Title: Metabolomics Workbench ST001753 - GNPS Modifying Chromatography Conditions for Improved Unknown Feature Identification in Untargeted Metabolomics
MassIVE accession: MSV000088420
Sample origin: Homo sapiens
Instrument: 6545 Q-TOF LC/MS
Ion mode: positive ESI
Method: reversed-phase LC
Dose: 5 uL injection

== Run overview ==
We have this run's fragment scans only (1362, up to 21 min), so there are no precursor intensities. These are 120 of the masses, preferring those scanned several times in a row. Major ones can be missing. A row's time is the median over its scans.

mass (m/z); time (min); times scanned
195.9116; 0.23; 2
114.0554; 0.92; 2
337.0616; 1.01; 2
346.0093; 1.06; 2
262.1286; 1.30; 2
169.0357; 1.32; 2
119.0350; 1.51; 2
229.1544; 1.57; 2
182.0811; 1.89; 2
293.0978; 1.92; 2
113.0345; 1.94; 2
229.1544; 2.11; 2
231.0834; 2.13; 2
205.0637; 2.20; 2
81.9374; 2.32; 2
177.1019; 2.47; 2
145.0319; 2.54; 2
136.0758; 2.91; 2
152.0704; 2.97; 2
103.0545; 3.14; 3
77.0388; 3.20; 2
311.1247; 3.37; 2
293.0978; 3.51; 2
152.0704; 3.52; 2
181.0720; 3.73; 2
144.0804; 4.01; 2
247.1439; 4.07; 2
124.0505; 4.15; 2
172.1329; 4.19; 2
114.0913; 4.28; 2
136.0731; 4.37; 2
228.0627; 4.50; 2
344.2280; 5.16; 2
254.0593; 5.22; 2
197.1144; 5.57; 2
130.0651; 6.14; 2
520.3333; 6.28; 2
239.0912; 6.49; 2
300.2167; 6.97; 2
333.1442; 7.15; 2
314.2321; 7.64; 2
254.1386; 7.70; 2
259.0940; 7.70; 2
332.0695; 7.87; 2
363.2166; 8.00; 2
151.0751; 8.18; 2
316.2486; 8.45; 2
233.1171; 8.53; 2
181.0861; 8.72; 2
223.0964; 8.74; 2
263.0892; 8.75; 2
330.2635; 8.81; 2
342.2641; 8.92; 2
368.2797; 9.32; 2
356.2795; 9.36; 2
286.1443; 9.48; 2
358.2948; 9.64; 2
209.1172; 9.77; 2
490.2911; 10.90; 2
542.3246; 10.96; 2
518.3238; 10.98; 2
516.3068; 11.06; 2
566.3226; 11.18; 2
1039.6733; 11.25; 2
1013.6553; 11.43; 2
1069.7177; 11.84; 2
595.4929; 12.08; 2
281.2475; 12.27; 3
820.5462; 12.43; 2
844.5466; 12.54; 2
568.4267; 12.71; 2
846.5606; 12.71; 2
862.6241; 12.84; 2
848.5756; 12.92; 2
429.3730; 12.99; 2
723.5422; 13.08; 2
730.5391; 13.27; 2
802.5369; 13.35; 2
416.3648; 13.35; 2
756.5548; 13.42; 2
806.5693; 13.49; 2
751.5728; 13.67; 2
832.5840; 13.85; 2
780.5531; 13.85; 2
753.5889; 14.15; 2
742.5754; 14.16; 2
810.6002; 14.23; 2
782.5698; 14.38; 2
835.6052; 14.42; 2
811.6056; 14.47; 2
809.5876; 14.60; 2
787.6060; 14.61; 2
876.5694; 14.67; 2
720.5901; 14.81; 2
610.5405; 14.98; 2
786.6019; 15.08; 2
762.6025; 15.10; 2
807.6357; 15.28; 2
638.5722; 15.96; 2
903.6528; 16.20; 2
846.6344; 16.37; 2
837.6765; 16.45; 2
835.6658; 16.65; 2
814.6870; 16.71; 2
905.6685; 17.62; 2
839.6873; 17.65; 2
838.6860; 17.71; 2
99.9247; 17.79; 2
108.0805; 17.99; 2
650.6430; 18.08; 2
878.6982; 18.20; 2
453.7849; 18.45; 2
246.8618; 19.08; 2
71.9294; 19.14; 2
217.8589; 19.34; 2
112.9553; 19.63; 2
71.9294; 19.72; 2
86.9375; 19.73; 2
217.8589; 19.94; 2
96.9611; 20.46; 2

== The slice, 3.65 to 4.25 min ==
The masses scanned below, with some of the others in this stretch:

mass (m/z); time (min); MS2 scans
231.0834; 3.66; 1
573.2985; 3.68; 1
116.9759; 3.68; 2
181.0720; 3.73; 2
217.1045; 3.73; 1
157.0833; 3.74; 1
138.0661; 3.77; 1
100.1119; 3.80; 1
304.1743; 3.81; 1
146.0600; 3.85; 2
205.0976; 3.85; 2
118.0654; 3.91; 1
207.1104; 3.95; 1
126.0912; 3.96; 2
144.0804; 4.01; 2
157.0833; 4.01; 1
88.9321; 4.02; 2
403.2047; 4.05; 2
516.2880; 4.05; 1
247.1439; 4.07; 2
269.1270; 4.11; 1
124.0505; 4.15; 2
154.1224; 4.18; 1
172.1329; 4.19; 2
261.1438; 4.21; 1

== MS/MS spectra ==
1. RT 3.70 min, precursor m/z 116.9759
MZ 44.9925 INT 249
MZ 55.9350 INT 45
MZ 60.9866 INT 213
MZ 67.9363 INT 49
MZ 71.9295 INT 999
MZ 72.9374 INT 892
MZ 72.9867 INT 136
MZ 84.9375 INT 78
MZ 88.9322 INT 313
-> Reads as inorganic or metal-containing ion.

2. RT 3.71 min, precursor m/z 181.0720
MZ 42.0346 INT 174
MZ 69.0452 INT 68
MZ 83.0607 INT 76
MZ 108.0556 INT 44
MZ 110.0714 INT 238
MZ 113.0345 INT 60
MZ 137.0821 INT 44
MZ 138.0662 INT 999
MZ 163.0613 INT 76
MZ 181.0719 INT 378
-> C7H8N4O2, seen as [M+H]+. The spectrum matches Theobromine, Cn1cnc2c1c(=O)[nH]c(=O)n2C (MSI level 2). Class: Organoheterocyclic compounds / Imidazopyrimidines.
Peaks:
69.0452 C3H5N2+ (loss of C4H4N2O2)
83.0607 C4H7N2+ (loss of C3H2N2O2)
108.0556 C5H6N3+ (loss of C2H3NO2)
110.0714 C5H8N3+ (loss of C2HNO2)
113.0345 C4H5N2O2+ (loss of C3H4N2)
137.0821 C6H9N4+ (loss of CO2)
138.0662 C6H8N3O+ (loss of HNCO)
163.0613 C7H7N4O+ (loss of H2O)
181.0719 C7H9N4O2+ (precursor)

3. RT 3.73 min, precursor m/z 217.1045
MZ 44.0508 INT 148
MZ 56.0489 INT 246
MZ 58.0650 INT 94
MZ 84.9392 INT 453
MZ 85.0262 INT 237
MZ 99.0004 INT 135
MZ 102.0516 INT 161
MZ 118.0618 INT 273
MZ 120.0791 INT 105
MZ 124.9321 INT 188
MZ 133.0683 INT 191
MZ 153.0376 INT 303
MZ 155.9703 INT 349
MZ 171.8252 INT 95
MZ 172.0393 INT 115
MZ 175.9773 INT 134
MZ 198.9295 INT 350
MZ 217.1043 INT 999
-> By mass alone: 58.0650 C3H8N+, 56.0489 C3H6N+.

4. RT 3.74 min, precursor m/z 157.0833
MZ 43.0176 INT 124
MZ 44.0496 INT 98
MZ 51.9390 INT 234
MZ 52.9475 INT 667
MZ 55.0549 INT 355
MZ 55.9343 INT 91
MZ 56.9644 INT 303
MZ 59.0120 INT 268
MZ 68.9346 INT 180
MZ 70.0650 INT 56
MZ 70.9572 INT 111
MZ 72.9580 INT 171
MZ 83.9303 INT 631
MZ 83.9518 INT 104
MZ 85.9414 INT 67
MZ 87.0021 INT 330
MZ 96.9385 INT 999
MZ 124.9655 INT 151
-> By mass alone: 59.0120 C2H3O2+.

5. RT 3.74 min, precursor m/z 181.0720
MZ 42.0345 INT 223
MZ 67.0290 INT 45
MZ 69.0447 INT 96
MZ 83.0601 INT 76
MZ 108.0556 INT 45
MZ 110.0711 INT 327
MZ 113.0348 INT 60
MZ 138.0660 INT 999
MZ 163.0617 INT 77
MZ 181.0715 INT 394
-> Level 2: Theobromine | C7H8N4O2 | [M+H]+ | Cn1cnc2c1c(=O)[nH]c(=O)n2C. Belongs to Imidazopyrimidines.
Peaks:
67.0290 C3H3N2+ (loss of C4H6N2O2)
69.0447 C3H5N2+ (loss of C4H4N2O2)
83.0601 C4H7N2+ (loss of C3H2N2O2)
108.0556 C5H6N3+ (loss of C2H3NO2)
110.0711 C5H8N3+ (loss of C2HNO2)
113.0348 C4H5N2O2+ (loss of C3H4N2)
138.0660 C6H8N3O+ (loss of HNCO)
163.0617 C7H7N4O+ (loss of H2O)
181.0715 C7H9N4O2+ (precursor)

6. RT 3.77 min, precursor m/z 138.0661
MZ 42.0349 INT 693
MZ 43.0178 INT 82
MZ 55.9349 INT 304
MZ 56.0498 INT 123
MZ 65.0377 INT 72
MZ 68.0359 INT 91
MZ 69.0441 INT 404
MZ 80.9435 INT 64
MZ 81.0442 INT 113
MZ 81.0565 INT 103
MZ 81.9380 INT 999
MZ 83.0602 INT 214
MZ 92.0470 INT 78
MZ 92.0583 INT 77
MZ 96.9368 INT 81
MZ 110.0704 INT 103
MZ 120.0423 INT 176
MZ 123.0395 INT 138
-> Ion formula C6H8N3O+; adduct and structure open. May be an in-source fragment.

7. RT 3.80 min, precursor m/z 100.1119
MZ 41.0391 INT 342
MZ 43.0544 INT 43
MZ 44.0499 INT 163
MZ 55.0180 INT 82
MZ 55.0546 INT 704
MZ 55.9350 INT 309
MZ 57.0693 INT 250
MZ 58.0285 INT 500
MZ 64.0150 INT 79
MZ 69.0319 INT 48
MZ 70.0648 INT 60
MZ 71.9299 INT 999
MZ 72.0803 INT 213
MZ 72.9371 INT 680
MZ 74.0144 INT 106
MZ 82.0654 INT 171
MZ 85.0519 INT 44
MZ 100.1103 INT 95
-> C6H14N+; most likely C6H13N as [M+H]+. No structure assigned. Some main peaks are unassigned, so the spectrum may be mixed.

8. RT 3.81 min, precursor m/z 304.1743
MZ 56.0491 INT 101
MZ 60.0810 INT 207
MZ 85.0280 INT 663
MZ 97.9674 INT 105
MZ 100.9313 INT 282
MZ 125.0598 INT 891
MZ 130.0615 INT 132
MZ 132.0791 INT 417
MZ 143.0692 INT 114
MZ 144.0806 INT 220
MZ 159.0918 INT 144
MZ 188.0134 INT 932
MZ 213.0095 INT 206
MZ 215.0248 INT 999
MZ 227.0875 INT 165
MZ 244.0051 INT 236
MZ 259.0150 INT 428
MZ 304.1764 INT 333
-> [M+H]+ of CAR 7:1;O2, C14H25NO6 (rule-based lipid annotation).
Peaks:
56.0491 C3H6N+
60.0810 C3H10N+
85.0280 C4H5O2+
125.0598 C7H9O2+ (loss of C7H17NO4)
143.0692 C7H11O3+ (loss of C7H15NO3)
144.0806 C10H10N+
304.1764 C14H26NO6+ (precursor)

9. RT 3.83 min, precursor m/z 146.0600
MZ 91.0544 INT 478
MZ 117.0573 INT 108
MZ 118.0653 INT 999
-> Ion formula C9H8NO+; adduct and structure open. May be an in-source fragment.
Peaks:
91.0544 C7H7+ (loss of C2HNO)
117.0573 C8H7N+•
118.0653 C8H8N+ (loss of CO)

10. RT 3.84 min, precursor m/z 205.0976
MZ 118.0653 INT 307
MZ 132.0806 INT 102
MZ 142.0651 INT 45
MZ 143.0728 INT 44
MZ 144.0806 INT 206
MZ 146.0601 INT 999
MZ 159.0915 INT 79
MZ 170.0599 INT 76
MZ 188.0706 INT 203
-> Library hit: Tryptophan; C11H12N2O2; [M+H]+; NC(Cc1c[nH]c2ccccc12)C(=O)O. Compound class: Organoheterocyclic compounds / Indoles and derivatives.
Peaks:
118.0653 C8H8N+ (loss of C3H5NO2)
132.0806 C9H10N+ (loss of C2H3NO2)
142.0651 C10H8N+ (loss of CH5NO2)
144.0806 C10H10N+ (loss of CH3NO2)
146.0601 C9H8NO+ (loss of C2H5NO)
159.0915 C10H11N2+ tryptophan immonium
170.0599 C11H8NO+ (loss of H2O + NH3)
188.0706 C11H10NO2+ (loss of NH3)

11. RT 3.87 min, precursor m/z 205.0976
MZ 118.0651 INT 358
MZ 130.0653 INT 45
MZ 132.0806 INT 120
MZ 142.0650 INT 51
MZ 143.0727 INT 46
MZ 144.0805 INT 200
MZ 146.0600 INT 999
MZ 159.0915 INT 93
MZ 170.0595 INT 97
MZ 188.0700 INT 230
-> Level 2: Tryptophan | C11H12N2O2 | [M+H]+ | NC(Cc1c[nH]c2ccccc12)C(=O)O. (Indoles and derivatives).
Peaks:
118.0651 C8H8N+ (loss of C3H5NO2)
130.0653 C9H8N+ indolylmethyl (quinolinium)
132.0806 C9H10N+ (loss of C2H3NO2)
142.0650 C10H8N+ (loss of CH5NO2)
144.0805 C10H10N+ (loss of CH3NO2)
146.0600 C9H8NO+ (loss of C2H5NO)
159.0915 C10H11N2+ tryptophan immonium
170.0595 C11H8NO+ (loss of H2O + NH3)
188.0700 C11H10NO2+ (loss of NH3)

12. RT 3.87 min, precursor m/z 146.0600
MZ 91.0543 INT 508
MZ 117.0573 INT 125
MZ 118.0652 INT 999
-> Ion formula C9H8NO+; adduct and structure open. May be an in-source fragment.
Peaks:
91.0543 C7H7+ (loss of C2HNO)
117.0573 C8H7N+•
118.0652 C8H8N+ (loss of CO)

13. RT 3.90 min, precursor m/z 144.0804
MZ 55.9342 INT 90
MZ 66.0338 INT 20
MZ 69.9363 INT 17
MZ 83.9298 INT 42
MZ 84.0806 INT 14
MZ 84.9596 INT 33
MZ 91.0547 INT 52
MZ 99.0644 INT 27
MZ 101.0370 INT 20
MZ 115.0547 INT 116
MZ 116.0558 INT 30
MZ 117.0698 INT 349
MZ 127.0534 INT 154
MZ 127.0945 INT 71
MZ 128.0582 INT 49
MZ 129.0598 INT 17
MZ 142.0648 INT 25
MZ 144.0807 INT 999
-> Ion formula C10H10N+; adduct and structure open. May be an in-source fragment.
Peaks:
66.0338 C4H4N+ (loss of C6H6)
91.0547 C7H7+ (loss of C3H3N)
115.0547 C9H7+ (loss of CH3N)
117.0698 C9H9+ (loss of HCN)
127.0534 C10H7+ (loss of NH3)
144.0807 C10H10N+ (precursor)

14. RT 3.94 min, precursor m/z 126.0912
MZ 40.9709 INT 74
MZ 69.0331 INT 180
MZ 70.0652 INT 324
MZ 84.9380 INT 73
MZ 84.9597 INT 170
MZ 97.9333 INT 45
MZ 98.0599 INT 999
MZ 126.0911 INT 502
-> Ion formula C7H12NO+; adduct and structure open.
Possible structures (probability):
1-(3-hydroxypropyl)pyrrolidin-2-one, O=C1CCCN1CCCO as [M+H-H2O]+: 18%
1-prop-2-enylpyrrolidin-2-one, C=CCN1CCCC1=O as [M+H]+: 3%
not listed: 79%
Peaks:
69.0331 C4H5O+ (loss of C3H7N)
70.0652 C4H8N+ (loss of C3H4O)
98.0599 C5H8NO+ (loss of C2H4)
126.0911 C7H12NO+ (precursor)

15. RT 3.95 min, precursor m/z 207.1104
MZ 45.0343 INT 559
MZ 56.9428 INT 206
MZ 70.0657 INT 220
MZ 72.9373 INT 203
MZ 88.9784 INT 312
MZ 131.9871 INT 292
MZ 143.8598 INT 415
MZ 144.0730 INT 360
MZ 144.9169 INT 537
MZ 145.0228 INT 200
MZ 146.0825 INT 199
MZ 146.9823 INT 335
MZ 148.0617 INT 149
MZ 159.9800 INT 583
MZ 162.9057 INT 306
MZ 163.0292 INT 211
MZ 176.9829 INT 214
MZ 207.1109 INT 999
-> By mass alone: 148.0617 C6H6N5+, 70.0657 C4H8N+. Often a marker: 70.0657 (proline immonium); isomers are possible.

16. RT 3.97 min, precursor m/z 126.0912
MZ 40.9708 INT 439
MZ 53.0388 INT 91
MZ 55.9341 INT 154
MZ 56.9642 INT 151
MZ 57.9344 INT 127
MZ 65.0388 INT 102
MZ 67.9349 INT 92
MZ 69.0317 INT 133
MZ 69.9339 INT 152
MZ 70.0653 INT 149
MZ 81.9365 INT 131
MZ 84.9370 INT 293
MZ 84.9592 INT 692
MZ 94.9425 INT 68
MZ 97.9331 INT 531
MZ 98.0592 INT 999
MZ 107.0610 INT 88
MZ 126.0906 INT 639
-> Ion formula C7H12NO+; adduct and structure open. Some main peaks are unassigned, so the spectrum may be mixed.

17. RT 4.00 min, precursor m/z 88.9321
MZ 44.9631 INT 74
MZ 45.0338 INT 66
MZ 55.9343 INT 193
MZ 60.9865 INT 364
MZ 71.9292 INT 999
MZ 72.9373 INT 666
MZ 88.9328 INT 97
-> Reads as inorganic or metal-containing ion.

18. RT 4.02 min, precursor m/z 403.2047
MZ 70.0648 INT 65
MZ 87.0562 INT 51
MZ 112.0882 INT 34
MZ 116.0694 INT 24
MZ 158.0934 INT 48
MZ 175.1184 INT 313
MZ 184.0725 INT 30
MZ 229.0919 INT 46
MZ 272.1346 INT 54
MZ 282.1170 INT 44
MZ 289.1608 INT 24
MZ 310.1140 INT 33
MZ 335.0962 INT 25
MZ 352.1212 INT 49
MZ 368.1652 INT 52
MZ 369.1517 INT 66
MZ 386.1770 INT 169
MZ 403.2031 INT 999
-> Tentatively Asn-Asn-Arg, NC(=O)CC(N)C(=O)NC(CC(N)=O)C(=O)NC(CCCN=C(N)N)C(=O)O or a related isomer (C14H26N8O6, [M+H]+). Likely class: Polypeptides.
Possible structures for C14H26N8O6 [M+H]+ (probability):
Asn-Asn-Arg, NC(=O)CC(N)C(=O)NC(CC(N)=O)C(=O)NC(CCCN=C(N)N)C(=O)O: 35%
not listed: 65%
Peaks:
70.0648 C4H8N+
175.1184 C6H15N4O2+
229.0919 C8H13N4O4+ (loss of C6H14N4O2)
272.1346 C10H18N5O4+ (loss of C4H9N3O2)
282.1170 C9H14N8O3+•
289.1608 C10H21N6O4+ (loss of C4H6N2O2)
310.1140 C12H16N5O5+
386.1770 C14H24N7O6+ (loss of NH3)
403.2031 C14H27N8O6+ (precursor)

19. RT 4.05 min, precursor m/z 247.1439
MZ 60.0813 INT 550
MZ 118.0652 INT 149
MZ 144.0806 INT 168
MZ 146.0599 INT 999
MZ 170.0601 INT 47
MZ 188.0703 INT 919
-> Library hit: Hypaphorine; C14H18N2O2; [M+H]+; C[N+](C)(C)C(Cc1c[nH]c2ccccc12)C(=O)[O-]. Class: Organic acids and derivatives / Carboxylic acids and derivatives.
Peaks:
60.0813 C3H10N+ protonated trimethylamine
118.0652 C8H8N+ (loss of C6H11NO2)
144.0806 C10H10N+ (loss of C4H9NO2)
146.0599 C9H8NO+ (loss of C5H11NO)
170.0601 C11H8NO+
188.0703 C11H10NO2+ (loss of C3H9N)

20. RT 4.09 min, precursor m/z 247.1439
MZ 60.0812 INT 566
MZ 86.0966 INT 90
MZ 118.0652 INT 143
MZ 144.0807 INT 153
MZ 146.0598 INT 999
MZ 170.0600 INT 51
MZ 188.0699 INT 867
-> Level 2: Hypaphorine | C14H18N2O2 | [M+H]+ | c1cccc2[nH]cc(CC(C(=O)[O-])[N+](C)(C)C)c12. (Organic acids and derivatives > Carboxylic acids and derivatives).
Peaks:
60.0812 C3H10N+ protonated trimethylamine
118.0652 C8H8N+ (loss of C6H11NO2)
144.0807 C10H10N+ (loss of C4H9NO2)
146.0598 C9H8NO+ (loss of C5H11NO)
170.0600 C11H8NO+
188.0699 C11H10NO2+ (loss of C3H9N)

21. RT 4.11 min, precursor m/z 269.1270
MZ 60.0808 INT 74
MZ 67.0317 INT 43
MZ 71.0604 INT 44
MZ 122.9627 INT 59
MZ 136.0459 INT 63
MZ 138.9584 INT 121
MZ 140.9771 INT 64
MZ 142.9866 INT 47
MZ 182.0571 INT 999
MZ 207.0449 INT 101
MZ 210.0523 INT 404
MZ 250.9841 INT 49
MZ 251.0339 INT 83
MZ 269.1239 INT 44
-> Comes out with scan 19, and the two masses fit one molecule, C14H18N2O2, as [M+H]+ there and [M+Na]+ here. That would make the ion C14H18N2NaO2+.
Peaks:
60.0808 C3H10N+
71.0604 C3H7N2+ (loss of C11H11NaO2)
182.0571 C10H9NNaO+ (loss of C4H9NO)
210.0523 C11H9NNaO2+ (loss of C3H9N)
269.1239 C14H18N2NaO2+ (precursor)

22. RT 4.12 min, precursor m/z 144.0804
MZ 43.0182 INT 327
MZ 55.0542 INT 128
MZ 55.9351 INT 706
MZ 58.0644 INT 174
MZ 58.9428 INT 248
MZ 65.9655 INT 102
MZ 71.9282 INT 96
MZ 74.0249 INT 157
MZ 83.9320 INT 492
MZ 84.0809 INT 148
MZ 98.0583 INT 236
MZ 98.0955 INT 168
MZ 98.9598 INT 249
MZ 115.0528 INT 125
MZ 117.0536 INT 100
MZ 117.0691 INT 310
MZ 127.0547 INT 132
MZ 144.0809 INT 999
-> Tentative composition C10H10N+. The call may need more than this one scan. Some main peaks are unassigned, so the spectrum may be mixed.

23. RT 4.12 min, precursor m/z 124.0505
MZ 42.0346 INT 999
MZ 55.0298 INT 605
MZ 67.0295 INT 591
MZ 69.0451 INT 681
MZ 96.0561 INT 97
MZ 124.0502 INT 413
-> C5H6N3O+; most likely C5H5N3O as [M+H]+. No structure assigned.
Peaks:
42.0346 C2H4N+ (loss of C3H2N2O)
55.0298 C2H3N2+ (loss of C3H3NO)
67.0295 C3H3N2+ (loss of C2H3NO)
69.0451 C3H5N2+ (loss of C2HNO)
96.0561 C4H6N3+ (loss of CO)
124.0502 C5H6N3O+ (precursor)

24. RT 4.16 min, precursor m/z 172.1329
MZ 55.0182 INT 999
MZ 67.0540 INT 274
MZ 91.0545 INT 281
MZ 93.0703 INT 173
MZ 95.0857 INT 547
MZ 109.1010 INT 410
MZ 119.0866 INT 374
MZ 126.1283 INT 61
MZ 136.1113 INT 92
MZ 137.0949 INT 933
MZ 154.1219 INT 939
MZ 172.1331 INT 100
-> [M+H]+, C9H17NO2, C1(CN)(CC(=O)O)CCCCC1, gabapentin [level 2]. (Carboxylic acids and derivatives).
Peaks:
55.0182 C3H3O+ (loss of C6H15NO)
67.0540 C5H7+ (loss of C4H11NO2)
91.0545 C7H7+
93.0703 C7H9+
95.0857 C7H11+ (loss of C2H7NO2)
109.1010 C8H13+ (loss of CH5NO2)
126.1283 C8H16N+ (loss of CH2O2)
136.1113 C9H14N+ (loss of 2 H2O)
137.0949 C9H13O+ (loss of H2O + NH3)
154.1219 C9H16NO+ (loss of H2O)
172.1331 C9H18NO2+ (precursor)

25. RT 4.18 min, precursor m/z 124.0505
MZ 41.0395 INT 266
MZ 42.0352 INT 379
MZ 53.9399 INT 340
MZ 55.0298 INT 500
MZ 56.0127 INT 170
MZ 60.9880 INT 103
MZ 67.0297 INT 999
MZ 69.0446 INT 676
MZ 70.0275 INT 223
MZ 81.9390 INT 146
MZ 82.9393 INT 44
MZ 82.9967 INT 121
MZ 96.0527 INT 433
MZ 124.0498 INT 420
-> Tentative composition C5H6N3O+. The call may need more than this one scan.
Peaks:
55.0298 C2H3N2+ (loss of C3H3NO)
56.0127 C2H2NO+ (loss of C3H4N2)
67.0297 C3H3N2+ (loss of C2H3NO)
69.0446 C3H5N2+ (loss of C2HNO)
124.0498 C5H6N3O+ (precursor)

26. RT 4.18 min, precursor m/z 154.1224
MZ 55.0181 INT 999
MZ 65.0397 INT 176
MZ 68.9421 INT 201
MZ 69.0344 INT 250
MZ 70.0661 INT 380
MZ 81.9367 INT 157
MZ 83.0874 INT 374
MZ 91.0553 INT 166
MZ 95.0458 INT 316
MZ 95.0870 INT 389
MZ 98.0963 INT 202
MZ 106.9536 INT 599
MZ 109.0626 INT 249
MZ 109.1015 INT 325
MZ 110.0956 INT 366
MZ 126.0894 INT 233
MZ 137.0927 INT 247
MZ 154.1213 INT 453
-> [M+H-H2O]+ of C9H17NO2; best candidate, uncertain: gabapentin, NCC1(CC(=O)O)CCCCC1.

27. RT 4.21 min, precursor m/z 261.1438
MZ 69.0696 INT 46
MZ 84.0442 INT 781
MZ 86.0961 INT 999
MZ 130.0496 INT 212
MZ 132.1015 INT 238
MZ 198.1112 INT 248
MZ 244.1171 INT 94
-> Tentatively 2-[[(4S)-4-amino-4-carboxybutanoyl]amino]hexanoic acid, CCCCC(NC(=O)CCC(N)C(=O)O)C(=O)O or a related isomer (C11H20N2O5, [M+H]+). Likely class: Carboxylic acids and derivatives.
Peaks:
69.0696 C5H9+ (loss of C6H12N2O5)
84.0442 C4H6NO+ (loss of C7H15NO4)
86.0961 C5H12N+ (loss of C6H9NO5)
130.0496 C5H8NO3+ (loss of C6H13NO2)
132.1015 C6H14NO2+ (loss of C5H7NO3)
198.1112 C10H16NO3+ (loss of CH5NO2)
244.1171 C11H18NO5+ (loss of NH3)

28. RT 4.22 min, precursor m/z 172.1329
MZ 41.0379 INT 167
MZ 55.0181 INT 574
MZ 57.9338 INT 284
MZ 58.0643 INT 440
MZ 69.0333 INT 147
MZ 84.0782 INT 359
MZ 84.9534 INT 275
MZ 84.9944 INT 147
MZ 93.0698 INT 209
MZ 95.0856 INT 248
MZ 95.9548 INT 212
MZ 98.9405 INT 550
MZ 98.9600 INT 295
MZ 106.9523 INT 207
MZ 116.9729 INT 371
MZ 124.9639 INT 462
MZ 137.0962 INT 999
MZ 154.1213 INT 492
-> C9H18NO2+; most likely C9H17NO2 as [M+H]+. No structure assigned. Some main peaks are unassigned, so the spectrum may be mixed.

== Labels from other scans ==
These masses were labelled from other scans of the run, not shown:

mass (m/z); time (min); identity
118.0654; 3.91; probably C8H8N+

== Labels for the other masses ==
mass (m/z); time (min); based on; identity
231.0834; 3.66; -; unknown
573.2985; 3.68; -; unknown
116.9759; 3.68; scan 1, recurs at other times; probably an inorganic or metal-containing ion (perhaps background, or a peak's tail)
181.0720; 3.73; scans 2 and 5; putatively Theobromine, C7H8N4O2 [M+H]+
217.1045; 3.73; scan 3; unknown
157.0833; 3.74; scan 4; unknown
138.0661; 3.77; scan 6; probably C6H8N3O+
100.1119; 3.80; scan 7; probably C6H13N [M+H]+ (the spectrum may be mixed)
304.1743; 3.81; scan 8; CAR 7:1;O2, C14H25NO6 [M+H]+
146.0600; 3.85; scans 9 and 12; C9H8NO+
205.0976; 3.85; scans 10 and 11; putatively Tryptophan, C11H12N2O2 [M+H]+
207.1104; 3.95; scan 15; unknown
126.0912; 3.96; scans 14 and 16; C7H12NO+
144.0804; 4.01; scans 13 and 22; probably C10H10N+
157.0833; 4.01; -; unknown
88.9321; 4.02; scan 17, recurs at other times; probably an inorganic or metal-containing ion (perhaps background, or a peak's tail)
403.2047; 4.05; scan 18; tentatively Asn-Asn-Arg or an isomer, C14H26N8O6 [M+H]+
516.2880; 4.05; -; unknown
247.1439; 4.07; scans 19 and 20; putatively Hypaphorine, C14H18N2O2 [M+H]+
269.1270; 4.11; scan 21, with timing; probably [M+Na]+ of the molecule that gives 247.1439 (putatively Hypaphorine)
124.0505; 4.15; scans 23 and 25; probably C5H5N3O [M+H]+
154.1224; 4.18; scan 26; tentatively gabapentin, C9H17NO2 [M+H-H2O]+
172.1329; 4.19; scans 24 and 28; putatively gabapentin, C9H17NO2 [M+H]+
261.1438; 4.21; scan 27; tentatively 2-[[(4S)-4-amino-4-carboxybutanoyl]amino]hexanoic acid or an isomer, C11H20N2O5 [M+H]+

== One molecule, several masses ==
- At 4.07 min, 2 masses probably come from one molecule, putatively Hypaphorine (C14H18N2O2): 247.1439 [M+H]+ and 269.1270 [M+Na]+.